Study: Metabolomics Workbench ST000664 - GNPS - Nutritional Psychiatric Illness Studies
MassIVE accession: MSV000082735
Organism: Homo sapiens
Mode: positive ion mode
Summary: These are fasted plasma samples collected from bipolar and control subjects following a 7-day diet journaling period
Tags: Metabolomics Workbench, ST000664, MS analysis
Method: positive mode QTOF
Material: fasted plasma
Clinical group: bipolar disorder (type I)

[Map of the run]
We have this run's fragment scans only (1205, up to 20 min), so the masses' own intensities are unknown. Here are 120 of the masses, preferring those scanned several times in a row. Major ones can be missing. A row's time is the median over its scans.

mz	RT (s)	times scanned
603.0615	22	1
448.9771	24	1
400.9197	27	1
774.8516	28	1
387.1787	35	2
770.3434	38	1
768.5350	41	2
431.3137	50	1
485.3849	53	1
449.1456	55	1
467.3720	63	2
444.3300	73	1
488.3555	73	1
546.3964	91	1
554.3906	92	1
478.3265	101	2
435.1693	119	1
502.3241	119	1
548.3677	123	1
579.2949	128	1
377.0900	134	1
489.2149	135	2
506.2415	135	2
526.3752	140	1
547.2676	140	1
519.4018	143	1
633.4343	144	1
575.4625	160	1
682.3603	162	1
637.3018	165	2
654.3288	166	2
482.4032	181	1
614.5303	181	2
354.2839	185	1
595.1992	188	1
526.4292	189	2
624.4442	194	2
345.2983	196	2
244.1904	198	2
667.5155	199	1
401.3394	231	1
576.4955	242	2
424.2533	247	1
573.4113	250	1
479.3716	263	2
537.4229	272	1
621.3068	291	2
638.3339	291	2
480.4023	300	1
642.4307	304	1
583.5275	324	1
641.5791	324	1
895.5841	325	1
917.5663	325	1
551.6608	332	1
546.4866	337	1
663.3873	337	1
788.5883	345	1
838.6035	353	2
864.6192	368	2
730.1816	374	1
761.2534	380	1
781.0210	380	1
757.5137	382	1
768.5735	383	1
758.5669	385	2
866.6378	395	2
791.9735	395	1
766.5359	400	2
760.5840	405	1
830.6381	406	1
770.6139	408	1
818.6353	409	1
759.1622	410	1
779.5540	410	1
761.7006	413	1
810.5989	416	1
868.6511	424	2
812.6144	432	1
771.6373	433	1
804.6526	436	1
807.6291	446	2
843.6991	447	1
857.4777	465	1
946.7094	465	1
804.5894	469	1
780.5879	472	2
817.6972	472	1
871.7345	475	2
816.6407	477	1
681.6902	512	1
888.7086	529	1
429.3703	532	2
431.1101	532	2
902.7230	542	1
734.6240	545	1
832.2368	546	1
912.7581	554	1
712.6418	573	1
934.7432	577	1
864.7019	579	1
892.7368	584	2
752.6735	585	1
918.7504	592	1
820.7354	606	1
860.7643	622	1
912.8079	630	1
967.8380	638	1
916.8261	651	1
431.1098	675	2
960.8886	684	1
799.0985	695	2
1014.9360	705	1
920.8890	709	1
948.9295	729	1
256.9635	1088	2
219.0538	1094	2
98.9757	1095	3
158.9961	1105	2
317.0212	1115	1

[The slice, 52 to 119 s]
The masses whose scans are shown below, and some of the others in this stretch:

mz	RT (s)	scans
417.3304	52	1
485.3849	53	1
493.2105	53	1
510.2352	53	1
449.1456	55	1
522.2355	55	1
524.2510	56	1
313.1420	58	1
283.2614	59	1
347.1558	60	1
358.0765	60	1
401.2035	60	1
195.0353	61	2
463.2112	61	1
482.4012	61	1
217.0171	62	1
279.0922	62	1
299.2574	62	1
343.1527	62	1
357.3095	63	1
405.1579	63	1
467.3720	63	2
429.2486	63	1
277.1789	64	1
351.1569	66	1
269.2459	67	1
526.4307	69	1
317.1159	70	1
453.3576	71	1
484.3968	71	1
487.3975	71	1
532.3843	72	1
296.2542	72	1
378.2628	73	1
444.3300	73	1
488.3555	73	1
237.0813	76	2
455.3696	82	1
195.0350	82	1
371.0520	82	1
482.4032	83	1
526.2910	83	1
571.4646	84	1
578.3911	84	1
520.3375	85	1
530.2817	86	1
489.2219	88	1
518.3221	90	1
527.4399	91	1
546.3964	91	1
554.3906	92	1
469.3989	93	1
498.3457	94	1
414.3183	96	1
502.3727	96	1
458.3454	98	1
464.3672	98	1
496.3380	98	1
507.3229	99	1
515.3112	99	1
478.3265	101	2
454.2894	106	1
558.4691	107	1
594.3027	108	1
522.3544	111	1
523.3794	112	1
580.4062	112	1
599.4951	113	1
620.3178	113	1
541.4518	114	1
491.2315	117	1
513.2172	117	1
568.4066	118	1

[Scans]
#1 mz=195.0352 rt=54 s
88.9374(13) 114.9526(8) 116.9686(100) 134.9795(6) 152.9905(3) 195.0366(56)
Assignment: Reads as inorganic or metal-containing ion. (p = 0.80)

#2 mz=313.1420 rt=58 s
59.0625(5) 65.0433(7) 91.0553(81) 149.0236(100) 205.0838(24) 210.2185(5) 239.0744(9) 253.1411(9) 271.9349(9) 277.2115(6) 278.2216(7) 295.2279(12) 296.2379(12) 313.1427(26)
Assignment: Likely Benzyl butyl phthalate, CCCCOC(=O)c1ccccc1C(=O)OCc1ccccc1 or a close isomer (C19H20O4, [M+H]+). (p = 0.80) Likely class: Benzene and substituted derivatives. A better scan would help confirm this.

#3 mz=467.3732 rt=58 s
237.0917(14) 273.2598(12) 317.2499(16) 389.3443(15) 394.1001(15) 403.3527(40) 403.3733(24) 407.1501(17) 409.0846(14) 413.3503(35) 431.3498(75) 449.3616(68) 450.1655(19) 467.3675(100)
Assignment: Formula: undetermined. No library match.

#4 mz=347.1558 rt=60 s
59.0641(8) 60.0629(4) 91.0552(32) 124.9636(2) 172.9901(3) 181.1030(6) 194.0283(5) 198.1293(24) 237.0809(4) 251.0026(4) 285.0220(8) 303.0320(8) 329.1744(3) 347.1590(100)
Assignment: The ion is C22H23N2S+. A better scan would help confirm this.

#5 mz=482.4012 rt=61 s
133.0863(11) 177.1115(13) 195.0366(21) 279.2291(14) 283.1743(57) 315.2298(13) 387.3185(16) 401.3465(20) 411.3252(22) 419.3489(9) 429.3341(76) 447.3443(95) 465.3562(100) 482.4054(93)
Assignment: Best ion formula, uncertain: C25H56NO7+. A better scan would help confirm this. Much of the strong signal is not assigned to this ion.

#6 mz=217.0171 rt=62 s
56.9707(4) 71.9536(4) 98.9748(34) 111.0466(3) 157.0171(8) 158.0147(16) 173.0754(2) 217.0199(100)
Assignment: Reads as iron adduct ion (FeC10H11NO+). (p = 0.55)

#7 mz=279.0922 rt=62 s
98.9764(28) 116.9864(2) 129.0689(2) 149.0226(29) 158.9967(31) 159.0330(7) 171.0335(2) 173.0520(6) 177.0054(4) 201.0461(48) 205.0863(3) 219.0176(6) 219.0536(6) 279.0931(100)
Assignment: Neutral losses: C6H6 to 201.0461. [M+H]+ of C18H15OP: Triphenylphosphine oxide, O=P(c1ccccc1)(c1ccccc1)c1ccccc1, or an isomer much like it.

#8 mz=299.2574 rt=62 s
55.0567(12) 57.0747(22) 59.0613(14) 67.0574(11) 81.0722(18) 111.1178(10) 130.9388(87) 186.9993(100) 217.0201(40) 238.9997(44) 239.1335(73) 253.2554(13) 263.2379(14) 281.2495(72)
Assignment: Neutral losses: H2O to 281.2495, 2 H2O to 263.2379. Low-mass fragments fit 111.1178 C8H15+, 59.0613 C2H7N2+. Formula: undetermined. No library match.

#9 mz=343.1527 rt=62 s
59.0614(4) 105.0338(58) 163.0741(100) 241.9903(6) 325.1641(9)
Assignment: The ion is C20H23O5+. A better scan would help confirm this.

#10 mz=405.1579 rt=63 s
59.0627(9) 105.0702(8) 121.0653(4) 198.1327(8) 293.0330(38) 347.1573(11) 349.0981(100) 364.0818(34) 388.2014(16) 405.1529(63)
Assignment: Neutral losses: C4H8 to 349.0981. Low-mass fragments fit 105.0702 C8H9+. Formula: undetermined. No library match.

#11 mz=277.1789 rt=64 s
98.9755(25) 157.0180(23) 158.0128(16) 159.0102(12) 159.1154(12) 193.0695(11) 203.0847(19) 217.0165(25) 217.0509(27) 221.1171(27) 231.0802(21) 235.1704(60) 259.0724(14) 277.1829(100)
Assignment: Neutral losses: C2H2O to 235.1704, C4H8 to 221.1171. Formula: undetermined. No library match.

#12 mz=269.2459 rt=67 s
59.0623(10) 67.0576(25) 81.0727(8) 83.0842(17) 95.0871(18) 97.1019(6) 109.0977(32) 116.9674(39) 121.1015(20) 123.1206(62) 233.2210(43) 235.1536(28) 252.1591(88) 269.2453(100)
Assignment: Assigned ions: 121.1015 C9H13+, 97.1019 C7H13+. Best ion formula, uncertain: C17H33O2+.

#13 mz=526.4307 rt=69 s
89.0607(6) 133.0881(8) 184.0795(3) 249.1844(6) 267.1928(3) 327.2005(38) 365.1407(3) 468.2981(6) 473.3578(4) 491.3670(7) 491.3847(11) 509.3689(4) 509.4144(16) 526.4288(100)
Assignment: The ion is C27H60NO8+. A better scan would help confirm this. (p = 0.90)

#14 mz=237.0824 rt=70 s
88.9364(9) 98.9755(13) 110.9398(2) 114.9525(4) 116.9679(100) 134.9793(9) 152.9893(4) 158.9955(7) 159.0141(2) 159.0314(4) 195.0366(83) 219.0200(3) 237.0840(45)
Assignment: Reads as inorganic or metal-containing ion. (p = 0.93)

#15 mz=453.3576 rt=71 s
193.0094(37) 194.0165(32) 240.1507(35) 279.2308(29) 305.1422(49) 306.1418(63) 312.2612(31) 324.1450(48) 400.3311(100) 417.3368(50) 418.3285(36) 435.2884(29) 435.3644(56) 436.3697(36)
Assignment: Neutral losses: 2 H2O to 417.3368. Formula: undetermined. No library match.

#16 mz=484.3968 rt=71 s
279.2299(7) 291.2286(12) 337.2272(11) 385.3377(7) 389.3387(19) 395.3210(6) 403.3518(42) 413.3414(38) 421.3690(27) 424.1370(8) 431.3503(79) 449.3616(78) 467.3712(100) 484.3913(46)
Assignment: Neutral losses: NH3 to 467.3712, H2O + NH3 to 449.3616. Assigned product ions: 467.3712 C28H51O5+, 449.3616 C28H49O4+, 431.3503 C28H47O3+. Best ion formula, uncertain: C28H54NO5+. (p = 0.69)

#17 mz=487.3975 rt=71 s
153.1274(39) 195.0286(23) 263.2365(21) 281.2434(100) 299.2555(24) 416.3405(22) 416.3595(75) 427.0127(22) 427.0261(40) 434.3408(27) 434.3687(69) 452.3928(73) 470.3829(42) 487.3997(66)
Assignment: Peaks explained: 263.2365 C18H31O+, 153.1274 C10H17O+. Best ion formula, uncertain: C28H55O6+.

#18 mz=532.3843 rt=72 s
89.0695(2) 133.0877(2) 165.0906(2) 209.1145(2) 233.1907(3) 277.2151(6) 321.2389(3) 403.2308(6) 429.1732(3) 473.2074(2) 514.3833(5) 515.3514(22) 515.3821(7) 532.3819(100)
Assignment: The ion is C28H54NO8+. A better scan would help confirm this.

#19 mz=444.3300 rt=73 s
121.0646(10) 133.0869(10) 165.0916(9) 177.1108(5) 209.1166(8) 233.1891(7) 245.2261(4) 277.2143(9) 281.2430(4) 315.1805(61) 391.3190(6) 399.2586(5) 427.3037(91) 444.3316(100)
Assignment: Neutral losses: NH3 to 427.3037. Fragment formulas: 427.3037 C24H43O6+, 315.1805 C16H27O6+, 165.0916 C10H13O2+, 121.0646 C8H9O+. [M+NH4]+ of C24H42O6, probably CC(C)(C)CC(C)(C)c1ccc(OCCOCCOCCOCCOCCO)cc1. (p = 0.73). Likely class: Benzene and substituted derivatives.
Chance of each structure for C24H42O6 [M+NH4]+:
0.73 CC(C)(C)CC(C)(C)c1ccc(OCCOCCOCCOCCOCCO)cc1
0.05 CCCCCC(C)(C)c1ccc(OCCOCCOCCOCCOCCO)cc1
0.22 other

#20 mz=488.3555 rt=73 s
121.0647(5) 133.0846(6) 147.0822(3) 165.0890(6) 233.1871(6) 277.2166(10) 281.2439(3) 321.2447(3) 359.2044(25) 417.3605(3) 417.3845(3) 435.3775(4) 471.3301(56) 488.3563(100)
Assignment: Neutral losses: NH3 to 471.3301. Ion C26H50NO7+, likely [M+NH4]+ of C26H46O7; structure open. (p = 0.92). Likely class: Benzene and substituted derivatives. A better scan would help confirm this.
Chance of each structure for C26H46O7 [M+NH4]+:
0.47 CC(C)(C)CC(C)(C)c1ccc(OCCOCCOCCOCCOCCOCCO)cc1
0.53 other

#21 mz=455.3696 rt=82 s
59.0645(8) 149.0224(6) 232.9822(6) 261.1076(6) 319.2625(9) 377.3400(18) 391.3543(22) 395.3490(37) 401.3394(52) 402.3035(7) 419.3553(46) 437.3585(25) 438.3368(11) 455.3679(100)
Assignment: Neutral losses: 3 H2O to 401.3394, C2H4O2 to 395.3490, CH2O2 + H2O to 391.3543. Formula: undetermined. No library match.

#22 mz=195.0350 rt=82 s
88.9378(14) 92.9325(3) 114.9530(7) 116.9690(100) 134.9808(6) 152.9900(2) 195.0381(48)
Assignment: Reads as inorganic or metal-containing ion. (p = 0.80)

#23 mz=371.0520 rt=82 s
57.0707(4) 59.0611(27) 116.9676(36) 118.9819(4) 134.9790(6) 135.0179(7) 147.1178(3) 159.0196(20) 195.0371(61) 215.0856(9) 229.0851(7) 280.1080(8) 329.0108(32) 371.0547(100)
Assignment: Reads as metal adduct ion. A better scan would help confirm this. (p = 0.76)

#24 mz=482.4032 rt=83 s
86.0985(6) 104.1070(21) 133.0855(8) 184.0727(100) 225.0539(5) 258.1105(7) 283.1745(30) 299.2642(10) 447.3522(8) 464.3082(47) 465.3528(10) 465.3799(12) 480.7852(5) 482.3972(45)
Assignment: Neutral losses: NH3 to 465.3799. Low-mass fragments fit 104.1070 C5H14NO+. Possible markers: 104.1070 (choline). Formula: undetermined. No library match.

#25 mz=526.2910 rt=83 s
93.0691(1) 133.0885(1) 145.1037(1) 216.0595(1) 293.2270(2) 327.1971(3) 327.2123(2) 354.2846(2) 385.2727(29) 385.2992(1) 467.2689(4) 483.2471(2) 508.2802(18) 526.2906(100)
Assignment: Neutral losses: C2H8NO4P to 385.2727. Assigned product ions: 508.2802 C27H43NO6P+, 327.1971 C21H27O3+, 293.2270 C22H29+. The ion is C27H45NO7P+.

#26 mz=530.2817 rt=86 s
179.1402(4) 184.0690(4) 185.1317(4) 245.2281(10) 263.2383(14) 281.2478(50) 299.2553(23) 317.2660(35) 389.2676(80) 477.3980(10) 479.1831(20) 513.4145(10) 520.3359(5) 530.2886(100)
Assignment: Neutral losses: C2H8NO4P to 389.2676. Best ion formula, uncertain: C26H45NO8P+. A better scan would help confirm this. (p = 0.77)

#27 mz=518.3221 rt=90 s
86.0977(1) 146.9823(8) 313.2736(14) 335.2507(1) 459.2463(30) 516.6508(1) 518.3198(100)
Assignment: Assigned product ions: 459.2463 C21H41NaO7P+, 313.2736 C19H37O3+. Tentatively the lipid LPC 16:0 (C24H50NO7P, [M+Na]+). (p = 0.64)

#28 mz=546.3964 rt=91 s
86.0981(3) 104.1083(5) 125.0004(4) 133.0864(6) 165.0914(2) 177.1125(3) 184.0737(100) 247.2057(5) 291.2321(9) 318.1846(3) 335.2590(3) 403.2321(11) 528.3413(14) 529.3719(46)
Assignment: Neutral losses: NH3 to 529.3719. Low-mass fragments fit 133.0864 C6H13O3+. Formula: undetermined. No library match.

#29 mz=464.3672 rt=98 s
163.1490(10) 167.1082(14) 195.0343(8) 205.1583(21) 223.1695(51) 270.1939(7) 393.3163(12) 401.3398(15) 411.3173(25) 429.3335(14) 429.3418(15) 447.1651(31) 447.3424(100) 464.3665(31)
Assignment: Neutral losses: NH3 to 447.3424, H2O + NH3 to 429.3335. Low-mass fragments fit 163.1490 C12H19+. Formula: undetermined. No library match.

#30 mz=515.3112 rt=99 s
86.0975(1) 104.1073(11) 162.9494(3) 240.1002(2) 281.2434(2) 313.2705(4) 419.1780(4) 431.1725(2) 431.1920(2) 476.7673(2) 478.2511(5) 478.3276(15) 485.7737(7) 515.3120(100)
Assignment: Low-mass fragments fit 104.1073 C5H14NO+, 86.0975 C5H12N+. Possible markers: 104.1073 (choline). Formula: undetermined. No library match.

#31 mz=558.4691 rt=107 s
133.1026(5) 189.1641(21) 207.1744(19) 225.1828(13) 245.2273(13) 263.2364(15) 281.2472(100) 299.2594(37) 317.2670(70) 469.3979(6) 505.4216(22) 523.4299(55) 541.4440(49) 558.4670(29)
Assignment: Neutral losses: NH3 to 541.4440. Peaks explained: 541.4440 C32H61O6+, 317.2670 C18H37O4+, 281.2472 C18H33O2+. Best ion formula, uncertain: C32H64NO6+. (p = 0.89)

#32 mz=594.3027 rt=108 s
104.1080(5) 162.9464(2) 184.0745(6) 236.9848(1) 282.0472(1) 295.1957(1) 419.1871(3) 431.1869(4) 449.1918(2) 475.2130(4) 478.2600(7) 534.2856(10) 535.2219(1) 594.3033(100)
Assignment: Neutral losses: C2H4O2 to 534.2856. Low-mass fragments fit 104.1080 C5H14NO+. Possible markers: 104.1080 (choline). Formula candidates: C29H49NNaO8S+ 0.21. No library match.

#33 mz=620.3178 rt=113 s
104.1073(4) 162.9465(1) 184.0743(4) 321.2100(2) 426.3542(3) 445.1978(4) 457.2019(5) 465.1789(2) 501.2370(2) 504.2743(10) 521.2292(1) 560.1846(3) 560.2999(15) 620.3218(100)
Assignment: Neutral losses: C2H4O2 to 560.2999. Low-mass fragments fit 104.1073 C5H14NO+. Possible markers: 104.1073 (choline). Formula: undetermined. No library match.

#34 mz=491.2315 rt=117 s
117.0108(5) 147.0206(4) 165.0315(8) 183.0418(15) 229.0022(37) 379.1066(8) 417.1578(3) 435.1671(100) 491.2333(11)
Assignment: Assigned product ions: 435.1671 C19H33O7P2+, 229.0022 C5H11O6P2+. Best ion formula, uncertain: C23H41O7P2+. (p = 0.59) Likely class: Benzene and substituted derivatives.

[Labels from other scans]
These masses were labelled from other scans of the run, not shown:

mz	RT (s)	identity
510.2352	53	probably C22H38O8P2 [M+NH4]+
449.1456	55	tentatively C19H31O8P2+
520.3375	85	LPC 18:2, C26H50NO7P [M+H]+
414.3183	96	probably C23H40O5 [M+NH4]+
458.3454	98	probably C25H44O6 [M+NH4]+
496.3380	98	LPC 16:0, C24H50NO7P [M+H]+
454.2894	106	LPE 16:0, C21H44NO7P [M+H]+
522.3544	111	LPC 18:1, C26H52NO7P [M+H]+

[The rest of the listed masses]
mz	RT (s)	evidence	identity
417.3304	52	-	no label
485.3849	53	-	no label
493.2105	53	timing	probably [M+H]+ of the molecule that gives 510.2352 (C22H38O8P2)
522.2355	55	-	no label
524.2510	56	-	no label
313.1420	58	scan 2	likely Benzyl butyl phthalate or an isomer, C19H20O4 [M+H]+, usually a lab contaminant
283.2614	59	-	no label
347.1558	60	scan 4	probably C22H23N2S+
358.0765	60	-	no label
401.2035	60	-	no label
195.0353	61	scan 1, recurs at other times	probably an inorganic or metal-containing ion (perhaps background, or a peak's tail)
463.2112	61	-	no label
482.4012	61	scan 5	tentatively C25H56NO7+ (the spectrum may be mixed)
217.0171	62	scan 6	probably an iron adduct ion
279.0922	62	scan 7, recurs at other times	likely Triphenylphosphine oxide or an isomer, C18H15OP [M+H]+, usually a lab contaminant (perhaps background, or a peak's tail)
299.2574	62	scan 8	no label
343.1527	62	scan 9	probably C20H23O5+
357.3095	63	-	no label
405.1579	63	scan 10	no label
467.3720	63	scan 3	no label
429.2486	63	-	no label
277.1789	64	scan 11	no label
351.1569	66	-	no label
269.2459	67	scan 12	tentatively C17H33O2+
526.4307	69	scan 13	probably C27H60NO8+
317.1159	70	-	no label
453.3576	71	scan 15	no label
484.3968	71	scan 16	tentatively C28H54NO5+
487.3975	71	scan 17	tentatively C28H55O6+
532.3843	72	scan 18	probably C28H54NO8+
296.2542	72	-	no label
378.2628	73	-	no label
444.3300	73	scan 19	likely CC(C)(C)CC(C)(C)c1ccc(OCCOCCOCCOCCOCCO)cc1, C24H42O6 [M+NH4]+, usually a lab contaminant
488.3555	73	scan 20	probably C26H46O7 [M+NH4]+
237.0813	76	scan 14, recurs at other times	probably an inorganic or metal-containing ion (perhaps background, or a peak's tail)
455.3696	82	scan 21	no label
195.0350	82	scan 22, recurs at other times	probably an inorganic or metal-containing ion (perhaps background, or a peak's tail)
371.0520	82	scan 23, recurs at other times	probably a metal adduct ion (perhaps background, or a peak's tail)
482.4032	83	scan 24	no label
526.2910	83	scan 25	probably C27H45NO7P+
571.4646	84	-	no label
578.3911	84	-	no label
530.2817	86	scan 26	tentatively C26H45NO8P+
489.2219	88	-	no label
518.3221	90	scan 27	tentatively LPC 16:0, C24H50NO7P [M+Na]+
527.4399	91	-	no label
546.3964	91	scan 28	no label
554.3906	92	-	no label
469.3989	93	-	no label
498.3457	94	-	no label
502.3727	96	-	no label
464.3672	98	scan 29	no label
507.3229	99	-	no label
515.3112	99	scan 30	no label
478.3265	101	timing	probably [M+H-H2O]+ of the molecule that gives 496.3380 (LPC 16:0)
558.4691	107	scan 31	tentatively C32H64NO6+
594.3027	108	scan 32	no label
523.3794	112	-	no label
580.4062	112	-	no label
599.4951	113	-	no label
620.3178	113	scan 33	no label
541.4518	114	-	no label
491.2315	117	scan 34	tentatively C23H41O7P2+
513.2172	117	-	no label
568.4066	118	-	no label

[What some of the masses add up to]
- At 53 s, 2 masses probably come from one molecule, C22H38O8P2: 510.2352 [M+NH4]+ and 493.2105 [M+H]+.
- At 98 s, 2 masses probably come from one molecule, LPC 16:0 (C24H50NO7P): 496.3380 [M+H]+ and 478.3265 [M+H-H2O]+.